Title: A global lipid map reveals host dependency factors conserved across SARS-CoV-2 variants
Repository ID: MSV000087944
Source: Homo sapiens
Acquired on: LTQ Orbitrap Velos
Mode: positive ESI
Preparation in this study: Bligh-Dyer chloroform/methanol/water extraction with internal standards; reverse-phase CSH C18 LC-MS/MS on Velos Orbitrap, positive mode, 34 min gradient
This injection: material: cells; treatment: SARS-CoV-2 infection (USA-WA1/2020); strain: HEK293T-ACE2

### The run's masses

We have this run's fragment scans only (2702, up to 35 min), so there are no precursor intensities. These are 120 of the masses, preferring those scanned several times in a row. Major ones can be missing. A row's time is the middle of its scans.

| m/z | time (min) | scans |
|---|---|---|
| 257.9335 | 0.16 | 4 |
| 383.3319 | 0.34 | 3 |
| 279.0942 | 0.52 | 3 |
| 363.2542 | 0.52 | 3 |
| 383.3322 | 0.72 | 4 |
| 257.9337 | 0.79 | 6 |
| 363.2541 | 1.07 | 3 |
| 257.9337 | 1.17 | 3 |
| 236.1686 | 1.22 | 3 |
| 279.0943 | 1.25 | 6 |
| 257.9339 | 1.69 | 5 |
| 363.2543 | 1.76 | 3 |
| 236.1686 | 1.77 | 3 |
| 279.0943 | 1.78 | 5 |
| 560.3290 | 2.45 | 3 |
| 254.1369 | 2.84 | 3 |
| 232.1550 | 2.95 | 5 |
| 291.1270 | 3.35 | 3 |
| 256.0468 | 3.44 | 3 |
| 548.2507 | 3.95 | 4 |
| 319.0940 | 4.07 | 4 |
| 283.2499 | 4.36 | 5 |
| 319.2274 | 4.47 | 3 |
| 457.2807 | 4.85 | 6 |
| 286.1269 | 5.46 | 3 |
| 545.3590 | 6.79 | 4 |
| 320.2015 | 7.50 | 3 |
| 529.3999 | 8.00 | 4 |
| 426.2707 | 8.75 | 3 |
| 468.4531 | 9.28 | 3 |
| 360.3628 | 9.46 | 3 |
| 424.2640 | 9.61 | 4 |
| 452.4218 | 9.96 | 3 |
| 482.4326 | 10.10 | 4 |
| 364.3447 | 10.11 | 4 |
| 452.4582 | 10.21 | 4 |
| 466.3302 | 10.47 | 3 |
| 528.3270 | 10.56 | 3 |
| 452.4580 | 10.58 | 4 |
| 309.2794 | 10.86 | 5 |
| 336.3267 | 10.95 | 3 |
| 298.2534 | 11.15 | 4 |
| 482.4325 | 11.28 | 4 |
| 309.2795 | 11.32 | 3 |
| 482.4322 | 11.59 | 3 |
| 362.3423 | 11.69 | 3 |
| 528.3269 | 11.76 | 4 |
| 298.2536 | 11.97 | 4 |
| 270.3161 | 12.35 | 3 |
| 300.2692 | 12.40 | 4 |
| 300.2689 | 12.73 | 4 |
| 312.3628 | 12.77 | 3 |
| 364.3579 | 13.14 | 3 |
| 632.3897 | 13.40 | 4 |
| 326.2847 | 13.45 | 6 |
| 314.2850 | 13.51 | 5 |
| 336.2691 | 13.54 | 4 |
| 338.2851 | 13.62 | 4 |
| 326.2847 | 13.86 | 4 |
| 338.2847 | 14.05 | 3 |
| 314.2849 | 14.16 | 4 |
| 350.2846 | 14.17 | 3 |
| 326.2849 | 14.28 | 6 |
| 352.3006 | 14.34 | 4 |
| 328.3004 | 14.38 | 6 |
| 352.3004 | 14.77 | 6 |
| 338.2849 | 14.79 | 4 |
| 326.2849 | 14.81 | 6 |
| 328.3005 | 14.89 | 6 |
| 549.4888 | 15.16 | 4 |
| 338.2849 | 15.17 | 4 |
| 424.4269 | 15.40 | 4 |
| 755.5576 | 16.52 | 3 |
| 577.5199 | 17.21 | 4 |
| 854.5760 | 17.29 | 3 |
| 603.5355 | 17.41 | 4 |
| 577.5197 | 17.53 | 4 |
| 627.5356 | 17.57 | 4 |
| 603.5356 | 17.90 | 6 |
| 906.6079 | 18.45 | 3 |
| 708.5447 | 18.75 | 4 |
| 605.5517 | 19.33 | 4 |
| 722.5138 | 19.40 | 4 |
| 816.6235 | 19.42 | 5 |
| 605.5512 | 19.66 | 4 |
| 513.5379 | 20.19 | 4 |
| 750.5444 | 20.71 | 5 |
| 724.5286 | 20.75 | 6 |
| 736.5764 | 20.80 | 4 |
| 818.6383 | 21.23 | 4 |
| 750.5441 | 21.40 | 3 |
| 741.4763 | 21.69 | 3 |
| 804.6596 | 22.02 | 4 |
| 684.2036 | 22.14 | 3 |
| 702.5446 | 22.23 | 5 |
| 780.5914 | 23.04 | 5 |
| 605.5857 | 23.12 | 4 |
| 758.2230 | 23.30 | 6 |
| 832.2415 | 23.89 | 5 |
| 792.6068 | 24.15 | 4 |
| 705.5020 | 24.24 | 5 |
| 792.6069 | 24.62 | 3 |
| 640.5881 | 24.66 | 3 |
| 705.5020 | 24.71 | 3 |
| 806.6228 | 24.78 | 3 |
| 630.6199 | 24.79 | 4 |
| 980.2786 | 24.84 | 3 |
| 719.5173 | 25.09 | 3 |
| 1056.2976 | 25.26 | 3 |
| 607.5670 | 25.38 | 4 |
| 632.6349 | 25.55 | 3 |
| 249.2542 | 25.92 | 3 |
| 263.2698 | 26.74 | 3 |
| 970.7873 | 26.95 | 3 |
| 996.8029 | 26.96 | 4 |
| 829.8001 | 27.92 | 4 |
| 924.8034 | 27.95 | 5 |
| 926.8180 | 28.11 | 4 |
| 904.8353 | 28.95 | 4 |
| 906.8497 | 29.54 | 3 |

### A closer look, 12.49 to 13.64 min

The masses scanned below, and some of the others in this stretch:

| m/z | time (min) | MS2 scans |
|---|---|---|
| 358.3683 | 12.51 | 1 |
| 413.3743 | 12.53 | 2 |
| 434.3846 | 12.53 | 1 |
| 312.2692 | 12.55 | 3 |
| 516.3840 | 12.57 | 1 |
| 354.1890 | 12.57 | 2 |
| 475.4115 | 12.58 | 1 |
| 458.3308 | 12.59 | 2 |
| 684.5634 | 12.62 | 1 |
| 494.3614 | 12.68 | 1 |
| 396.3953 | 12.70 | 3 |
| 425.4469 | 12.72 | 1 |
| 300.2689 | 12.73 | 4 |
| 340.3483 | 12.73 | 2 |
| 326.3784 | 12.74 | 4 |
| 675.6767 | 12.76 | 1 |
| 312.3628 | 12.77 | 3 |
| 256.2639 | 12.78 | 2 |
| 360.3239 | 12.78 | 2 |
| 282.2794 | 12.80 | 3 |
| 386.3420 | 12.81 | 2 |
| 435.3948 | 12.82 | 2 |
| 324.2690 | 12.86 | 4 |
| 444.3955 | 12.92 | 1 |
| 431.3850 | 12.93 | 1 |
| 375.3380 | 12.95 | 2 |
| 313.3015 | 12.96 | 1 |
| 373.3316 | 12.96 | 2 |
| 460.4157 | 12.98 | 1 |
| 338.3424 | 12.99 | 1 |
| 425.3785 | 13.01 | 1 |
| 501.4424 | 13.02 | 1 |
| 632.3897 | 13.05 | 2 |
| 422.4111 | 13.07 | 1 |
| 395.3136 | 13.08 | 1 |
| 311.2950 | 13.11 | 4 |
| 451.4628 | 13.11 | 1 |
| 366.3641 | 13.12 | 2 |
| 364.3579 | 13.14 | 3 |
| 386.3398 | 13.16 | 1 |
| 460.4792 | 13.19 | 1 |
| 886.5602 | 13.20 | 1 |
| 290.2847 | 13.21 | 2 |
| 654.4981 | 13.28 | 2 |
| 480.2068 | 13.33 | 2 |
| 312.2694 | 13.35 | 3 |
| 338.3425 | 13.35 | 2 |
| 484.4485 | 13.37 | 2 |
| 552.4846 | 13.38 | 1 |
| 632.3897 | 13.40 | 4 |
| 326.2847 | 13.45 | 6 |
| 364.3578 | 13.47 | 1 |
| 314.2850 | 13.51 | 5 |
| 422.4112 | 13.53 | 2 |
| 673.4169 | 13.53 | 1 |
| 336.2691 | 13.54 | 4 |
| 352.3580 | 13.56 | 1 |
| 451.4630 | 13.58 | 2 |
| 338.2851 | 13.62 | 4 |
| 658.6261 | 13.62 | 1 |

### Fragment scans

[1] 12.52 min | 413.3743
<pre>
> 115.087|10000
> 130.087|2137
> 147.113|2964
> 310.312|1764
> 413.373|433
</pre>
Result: [M+H]+ of C24H48N2O3; probably Ornithine-C19:0, CCCCCCCCCCCCCCCCCCC(=O)NC(CCCN)C(=O)O or a near isomer. Confidence 0.71. Class: Carboxylic acids and derivatives.
Assigned peaks:
  115.087: C5H11N2O+
  130.087: C6H12NO2+
  147.113: C6H15N2O2+
  310.312: C20H40NO+ (loss of C4H9NO2)
  413.373: C24H49N2O3+ (precursor)
Candidates for C24H48N2O3 [M+H]+, with the chance of each:
  Ornithine-C19:0, CCCCCCCCCCCCCCCCCCC(=O)NC(CCCN)C(=O)O 0.12
  other 0.88

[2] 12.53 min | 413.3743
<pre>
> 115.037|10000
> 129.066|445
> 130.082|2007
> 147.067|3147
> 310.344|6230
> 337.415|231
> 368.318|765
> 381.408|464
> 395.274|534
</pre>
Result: Ion formula C24H49N2O3+; adduct and structure open. This scan alone may not settle the call. Some main peaks are unassigned, so the spectrum may be mixed.

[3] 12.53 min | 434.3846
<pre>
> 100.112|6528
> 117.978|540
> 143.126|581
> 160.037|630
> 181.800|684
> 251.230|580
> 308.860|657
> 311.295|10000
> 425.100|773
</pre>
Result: Tentative composition C24H52NO5+.

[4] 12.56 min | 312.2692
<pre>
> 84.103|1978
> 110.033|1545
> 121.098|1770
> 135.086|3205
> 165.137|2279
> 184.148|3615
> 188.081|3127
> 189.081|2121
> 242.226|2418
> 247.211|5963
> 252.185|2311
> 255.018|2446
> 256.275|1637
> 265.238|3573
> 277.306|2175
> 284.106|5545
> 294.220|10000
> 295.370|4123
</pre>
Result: Unassigned.

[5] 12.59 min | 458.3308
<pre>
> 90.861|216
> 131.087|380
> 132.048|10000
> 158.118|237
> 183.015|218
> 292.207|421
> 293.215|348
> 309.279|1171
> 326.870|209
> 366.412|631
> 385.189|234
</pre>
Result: Candidate ion formulas, none certain: C25H48NO4S+, score 0.77. The first would be C25H47NO4S as [M+H]+. Assuming C25H48NO4S+: assigned product ions: 309.279 C20H37O2+, 132.048 C5H10NOS+.

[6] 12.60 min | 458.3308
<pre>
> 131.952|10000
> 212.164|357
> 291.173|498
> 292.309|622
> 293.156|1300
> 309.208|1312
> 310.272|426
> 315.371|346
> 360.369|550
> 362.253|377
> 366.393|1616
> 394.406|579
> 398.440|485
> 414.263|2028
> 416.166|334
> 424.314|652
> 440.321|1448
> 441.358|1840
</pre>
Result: Neutral losses: H2O to 440.321. Candidate ion formulas, none certain: C25H48NO4S+, score 0.10.

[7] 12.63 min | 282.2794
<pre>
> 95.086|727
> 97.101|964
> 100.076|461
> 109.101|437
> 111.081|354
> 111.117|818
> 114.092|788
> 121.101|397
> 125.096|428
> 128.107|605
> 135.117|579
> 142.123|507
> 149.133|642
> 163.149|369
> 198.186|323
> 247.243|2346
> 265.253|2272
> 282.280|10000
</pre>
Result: Tentatively the lipid FA 18:1 amide (C18H35NO, [M+H]+). Confidence 0.61.
Assigned peaks:
  95.086: C7H11+ (loss of C11H25NO)
  97.101: C7H13+ (loss of C11H23NO)
  100.076: C5H10NO+ (loss of C13H26)
  109.101: C8H13+ (loss of C10H23NO)
  111.081: C7H11O+ (loss of C11H25N)
  111.117: C8H15+ (loss of C10H21NO)
  114.092: C6H12NO+ (loss of C12H24)
  121.101: C9H13+
  125.096: C8H13O+ (loss of C10H23N)
  128.107: C7H14NO+ (loss of C11H22)
  135.117: C10H15+
  142.123: C8H16NO+ (loss of C10H20)
  149.133: C11H17+
  198.186: C12H24NO+ (loss of C6H12)
  247.243: C18H31+ (loss of H2O + NH3)
  265.253: C18H33O+ (loss of NH3)
  282.280: C18H36NO+ (precursor)

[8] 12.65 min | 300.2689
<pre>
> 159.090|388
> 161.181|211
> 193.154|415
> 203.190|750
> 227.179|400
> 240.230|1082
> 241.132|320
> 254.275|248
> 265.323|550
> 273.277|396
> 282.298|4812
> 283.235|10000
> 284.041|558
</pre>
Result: Tentative composition C21H34N+. This scan alone may not settle the call. Some main peaks are unassigned, so the spectrum may be mixed.

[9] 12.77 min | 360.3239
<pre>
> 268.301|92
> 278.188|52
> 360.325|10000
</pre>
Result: Tentative composition C22H43NNaO+. Another ion of the same compound would help confirm this. Confidence 0.74.
Assigned peaks:
  268.301: C18H38N+ (loss of C4H5NaO)
  360.325: C22H43NNaO+ (precursor)

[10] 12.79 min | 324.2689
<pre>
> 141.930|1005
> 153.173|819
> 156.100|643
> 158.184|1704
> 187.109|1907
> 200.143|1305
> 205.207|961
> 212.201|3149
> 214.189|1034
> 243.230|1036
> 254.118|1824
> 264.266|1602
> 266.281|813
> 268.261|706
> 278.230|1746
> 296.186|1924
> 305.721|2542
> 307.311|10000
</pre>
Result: Tentative composition C23H34N+. This scan alone may not settle the call. Some main peaks are unassigned, so the spectrum may be mixed.

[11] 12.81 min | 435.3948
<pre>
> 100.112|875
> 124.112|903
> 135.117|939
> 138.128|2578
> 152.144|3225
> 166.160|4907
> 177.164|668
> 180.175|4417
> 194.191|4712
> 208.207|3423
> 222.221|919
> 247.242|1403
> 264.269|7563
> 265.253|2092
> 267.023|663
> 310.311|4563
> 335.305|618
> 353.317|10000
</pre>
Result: Tentative composition C27H51N2O2+. Confidence 0.70.
Assigned peaks:
  100.112: C6H14N+
  124.112: C8H14N+
  135.117: C10H15+
  138.128: C9H16N+
  152.144: C10H18N+
  166.160: C11H20N+
  177.164: C13H21+
  180.175: C12H22N+
  194.191: C13H24N+
  208.207: C14H26N+
  222.221: C15H28N+
  247.242: C18H31+ (loss of C9H20N2O2)
  264.269: C18H34N+ (loss of C9H17NO2)
  265.253: C18H33O+ (loss of C9H18N2O)
  310.311: C20H40NO+ (loss of C7H11NO)
  335.305: C21H39N2O+ (loss of C6H12O)
  353.317: C21H41N2O2+ (loss of C6H10)

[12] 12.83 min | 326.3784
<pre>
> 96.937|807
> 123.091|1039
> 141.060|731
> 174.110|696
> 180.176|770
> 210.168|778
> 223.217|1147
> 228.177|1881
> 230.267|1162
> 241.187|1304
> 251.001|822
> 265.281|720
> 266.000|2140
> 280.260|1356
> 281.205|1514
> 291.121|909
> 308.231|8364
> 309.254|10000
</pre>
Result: Tentative composition C22H48N+. Some main peaks are unassigned, so the spectrum may be mixed.

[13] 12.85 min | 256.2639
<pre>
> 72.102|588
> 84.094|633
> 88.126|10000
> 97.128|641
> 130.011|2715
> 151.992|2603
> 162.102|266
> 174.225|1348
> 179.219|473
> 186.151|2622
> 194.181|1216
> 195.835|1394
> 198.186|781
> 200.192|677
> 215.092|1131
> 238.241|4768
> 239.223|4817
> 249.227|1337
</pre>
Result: Tentative composition C16H34NO+. This scan alone may not settle the call. Some main peaks are unassigned, so the spectrum may be mixed.

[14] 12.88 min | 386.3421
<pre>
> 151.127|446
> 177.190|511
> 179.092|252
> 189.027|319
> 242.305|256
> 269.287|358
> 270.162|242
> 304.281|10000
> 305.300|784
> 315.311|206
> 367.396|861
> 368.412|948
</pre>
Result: Tentative composition C26H44NO+. This scan alone may not settle the call. Some main peaks are unassigned, so the spectrum may be mixed.

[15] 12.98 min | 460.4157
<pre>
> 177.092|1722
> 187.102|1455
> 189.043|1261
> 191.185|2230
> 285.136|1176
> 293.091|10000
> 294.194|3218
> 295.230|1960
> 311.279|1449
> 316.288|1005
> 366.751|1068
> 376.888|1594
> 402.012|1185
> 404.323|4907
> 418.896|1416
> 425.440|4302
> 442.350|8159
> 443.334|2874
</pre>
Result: Tentative composition C30H54NO2+. Some main peaks are unassigned, so the spectrum may be mixed.

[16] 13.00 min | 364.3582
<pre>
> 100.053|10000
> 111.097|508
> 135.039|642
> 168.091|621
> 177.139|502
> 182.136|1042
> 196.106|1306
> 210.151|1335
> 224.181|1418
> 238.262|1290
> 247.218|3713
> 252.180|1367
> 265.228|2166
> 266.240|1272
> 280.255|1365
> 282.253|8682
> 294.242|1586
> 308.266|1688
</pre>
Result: Tentative composition C24H46NO+. This scan alone may not settle the call. Some main peaks are unassigned, so the spectrum may be mixed.

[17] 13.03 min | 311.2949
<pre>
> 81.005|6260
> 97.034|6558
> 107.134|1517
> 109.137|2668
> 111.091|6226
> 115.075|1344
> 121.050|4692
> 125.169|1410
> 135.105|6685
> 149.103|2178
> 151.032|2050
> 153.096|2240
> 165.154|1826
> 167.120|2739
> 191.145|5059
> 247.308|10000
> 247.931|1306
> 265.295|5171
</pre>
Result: Tentative composition C20H39O2+. Some main peaks are unassigned, so the spectrum may be mixed.

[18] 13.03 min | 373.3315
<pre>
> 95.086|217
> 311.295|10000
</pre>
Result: Tentatively 2-(2-hydroxyethoxy)ethyl octadecanoate, CCCCCCCCCCCCCCCCCC(=O)OCCOCCO or a related isomer (C22H44O4, [M+H]+). Confidence 0.60. Class: Fatty Acyls.
Assigned peaks:
  311.295: C20H39O2+ (loss of C2H6O2)

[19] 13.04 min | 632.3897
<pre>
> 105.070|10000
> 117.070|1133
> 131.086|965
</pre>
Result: By mass alone: 131.086 C10H11+, 117.070 C9H9+, 105.070 C8H9+. Candidate ion formulas, none certain: C46H50NO+, score 0.25.

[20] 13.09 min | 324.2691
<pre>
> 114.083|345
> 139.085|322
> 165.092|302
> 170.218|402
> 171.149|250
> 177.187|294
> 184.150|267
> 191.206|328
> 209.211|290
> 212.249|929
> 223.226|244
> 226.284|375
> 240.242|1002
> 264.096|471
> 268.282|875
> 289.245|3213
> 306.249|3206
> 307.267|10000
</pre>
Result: Tentative composition C23H34N+. This scan alone may not settle the call. Some main peaks are unassigned, so the spectrum may be mixed.

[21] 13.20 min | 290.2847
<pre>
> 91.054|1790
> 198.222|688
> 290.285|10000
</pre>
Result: [M]+ of C20H36N; probably benzyl-dimethyl-undecylazanium, CCCCCCCCCCC[N+](C)(C)Cc1ccccc1 or a near isomer. Confidence 0.74. Class: Benzene and substituted derivatives.
Assigned peaks:
  91.054: C7H7+ (loss of C13H29N)
  198.222: C13H28N+ (loss of C7H8)
  290.285: C20H36N+ (precursor)

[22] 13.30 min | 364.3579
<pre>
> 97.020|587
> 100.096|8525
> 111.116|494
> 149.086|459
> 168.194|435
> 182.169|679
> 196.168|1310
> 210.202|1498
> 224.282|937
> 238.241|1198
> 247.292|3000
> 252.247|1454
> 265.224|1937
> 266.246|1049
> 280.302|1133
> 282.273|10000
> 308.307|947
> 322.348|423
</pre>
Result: Tentative composition C24H46NO+. This scan alone may not settle the call. Some main peaks are unassigned, so the spectrum may be mixed.

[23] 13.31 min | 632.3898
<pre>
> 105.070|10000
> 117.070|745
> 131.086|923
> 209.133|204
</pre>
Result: By mass alone: 131.086 C10H11+, 117.070 C9H9+, 105.070 C8H9+. Candidate ion formulas, none certain: C46H50NO+, score 0.24.

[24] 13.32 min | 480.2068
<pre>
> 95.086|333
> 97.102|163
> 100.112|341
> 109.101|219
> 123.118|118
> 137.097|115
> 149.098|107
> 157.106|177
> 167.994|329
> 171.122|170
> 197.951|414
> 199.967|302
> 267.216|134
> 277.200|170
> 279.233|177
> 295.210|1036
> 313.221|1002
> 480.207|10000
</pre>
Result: By mass alone: 137.097 C9H13O+, 123.118 C9H15+, 109.101 C8H13+, 100.112 C6H14N+, 97.102 C7H13+, 95.086 C7H11+.

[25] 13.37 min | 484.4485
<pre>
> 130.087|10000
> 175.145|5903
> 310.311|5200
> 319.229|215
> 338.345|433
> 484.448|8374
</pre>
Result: By mass alone: 130.087 C6H12NO2+. Candidate ion formulas, none certain: C28H58N3O3+, score 0.32.

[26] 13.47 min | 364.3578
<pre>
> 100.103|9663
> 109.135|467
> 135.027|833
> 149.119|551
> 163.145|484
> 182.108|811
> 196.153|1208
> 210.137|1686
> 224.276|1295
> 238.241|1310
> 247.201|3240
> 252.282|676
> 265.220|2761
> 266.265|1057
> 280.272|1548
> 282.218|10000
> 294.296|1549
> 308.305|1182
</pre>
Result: Tentative composition C24H46NO+. This scan alone may not settle the call. Some main peaks are unassigned, so the spectrum may be mixed.

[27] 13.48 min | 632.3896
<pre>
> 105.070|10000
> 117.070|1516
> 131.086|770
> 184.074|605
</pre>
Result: By mass alone: 131.086 C10H11+, 117.070 C9H9+, 105.070 C8H9+. Candidate ion formulas, none certain: C32H55N3NaO8+, score 0.24.

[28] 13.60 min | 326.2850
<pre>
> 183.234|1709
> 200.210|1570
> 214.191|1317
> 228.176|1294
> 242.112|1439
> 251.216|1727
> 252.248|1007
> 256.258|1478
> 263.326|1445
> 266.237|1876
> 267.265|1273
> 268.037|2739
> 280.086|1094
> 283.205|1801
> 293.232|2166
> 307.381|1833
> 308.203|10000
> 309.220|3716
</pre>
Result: Tentative composition C23H36N+. This scan alone may not settle the call. Some main peaks are unassigned, so the spectrum may be mixed.

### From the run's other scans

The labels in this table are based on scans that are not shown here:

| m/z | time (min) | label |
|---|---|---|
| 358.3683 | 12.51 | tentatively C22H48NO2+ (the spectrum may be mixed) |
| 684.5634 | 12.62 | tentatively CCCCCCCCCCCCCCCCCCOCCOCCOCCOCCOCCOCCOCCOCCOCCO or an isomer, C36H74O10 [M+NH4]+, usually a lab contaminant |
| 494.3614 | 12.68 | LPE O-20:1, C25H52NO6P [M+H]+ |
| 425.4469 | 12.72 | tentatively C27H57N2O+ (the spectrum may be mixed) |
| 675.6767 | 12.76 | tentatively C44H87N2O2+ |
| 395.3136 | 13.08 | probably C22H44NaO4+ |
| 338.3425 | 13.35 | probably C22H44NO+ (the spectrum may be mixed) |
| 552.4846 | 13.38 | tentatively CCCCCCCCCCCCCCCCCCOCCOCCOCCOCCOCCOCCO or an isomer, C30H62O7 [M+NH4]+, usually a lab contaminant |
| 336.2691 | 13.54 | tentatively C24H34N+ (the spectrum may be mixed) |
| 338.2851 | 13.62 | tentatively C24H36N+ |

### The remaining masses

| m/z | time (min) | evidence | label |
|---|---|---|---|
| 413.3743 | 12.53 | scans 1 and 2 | likely Ornithine-C19:0 or an isomer, C24H48N2O3 [M+H]+ |
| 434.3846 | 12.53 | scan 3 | tentatively C24H52NO5+ |
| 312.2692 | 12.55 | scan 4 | no label |
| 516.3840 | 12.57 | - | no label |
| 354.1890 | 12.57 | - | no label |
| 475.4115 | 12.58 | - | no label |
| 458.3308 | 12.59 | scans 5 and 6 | no label |
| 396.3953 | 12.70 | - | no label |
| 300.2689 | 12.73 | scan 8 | tentatively C21H34N+ (the spectrum may be mixed) |
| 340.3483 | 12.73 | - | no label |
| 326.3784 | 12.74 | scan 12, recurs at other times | tentatively C22H48N+ (the spectrum may be mixed) (perhaps background, or a peak's tail) |
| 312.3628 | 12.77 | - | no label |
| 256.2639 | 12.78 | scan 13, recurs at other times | tentatively C16H34NO+ (the spectrum may be mixed) (perhaps background, or a peak's tail) |
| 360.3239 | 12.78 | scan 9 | tentatively C22H43NNaO+ |
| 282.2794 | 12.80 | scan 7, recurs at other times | tentatively FA 18:1 amide, C18H35NO [M+H]+, usually a lab contaminant (perhaps background, or a peak's tail) |
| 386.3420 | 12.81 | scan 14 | tentatively C26H44NO+ (the spectrum may be mixed) |
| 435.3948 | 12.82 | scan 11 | tentatively C27H51N2O2+ |
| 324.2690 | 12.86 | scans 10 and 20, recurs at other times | tentatively C23H34N+ (the spectrum may be mixed) (perhaps background, or a peak's tail) |
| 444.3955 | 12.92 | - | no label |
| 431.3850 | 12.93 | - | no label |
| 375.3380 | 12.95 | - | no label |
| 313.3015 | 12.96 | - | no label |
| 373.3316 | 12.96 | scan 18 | tentatively 2-(2-hydroxyethoxy)ethyl octadecanoate or an isomer, C22H44O4 [M+H]+, usually a lab contaminant |
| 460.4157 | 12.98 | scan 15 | tentatively C30H54NO2+ (the spectrum may be mixed) |
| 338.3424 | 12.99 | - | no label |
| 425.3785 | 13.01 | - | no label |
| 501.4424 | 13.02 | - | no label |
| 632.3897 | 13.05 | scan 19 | no label |
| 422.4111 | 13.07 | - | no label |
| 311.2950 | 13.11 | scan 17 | tentatively C20H39O2+ (the spectrum may be mixed) |
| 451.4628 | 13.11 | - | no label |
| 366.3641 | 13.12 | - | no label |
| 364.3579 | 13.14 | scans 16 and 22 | tentatively C24H46NO+ (the spectrum may be mixed) |
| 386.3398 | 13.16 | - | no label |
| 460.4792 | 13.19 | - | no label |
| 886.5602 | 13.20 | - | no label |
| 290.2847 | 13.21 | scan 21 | likely benzyl-dimethyl-undecylazanium or an isomer, C20H36N [M]+, usually a lab contaminant |
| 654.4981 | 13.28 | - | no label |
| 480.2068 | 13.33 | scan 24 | no label |
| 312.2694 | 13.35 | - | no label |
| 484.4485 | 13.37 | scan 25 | no label |
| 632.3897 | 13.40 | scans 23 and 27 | no label |
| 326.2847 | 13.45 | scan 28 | tentatively C23H36N+ (the spectrum may be mixed) |
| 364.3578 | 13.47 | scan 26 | tentatively C24H46NO+ (the spectrum may be mixed) |
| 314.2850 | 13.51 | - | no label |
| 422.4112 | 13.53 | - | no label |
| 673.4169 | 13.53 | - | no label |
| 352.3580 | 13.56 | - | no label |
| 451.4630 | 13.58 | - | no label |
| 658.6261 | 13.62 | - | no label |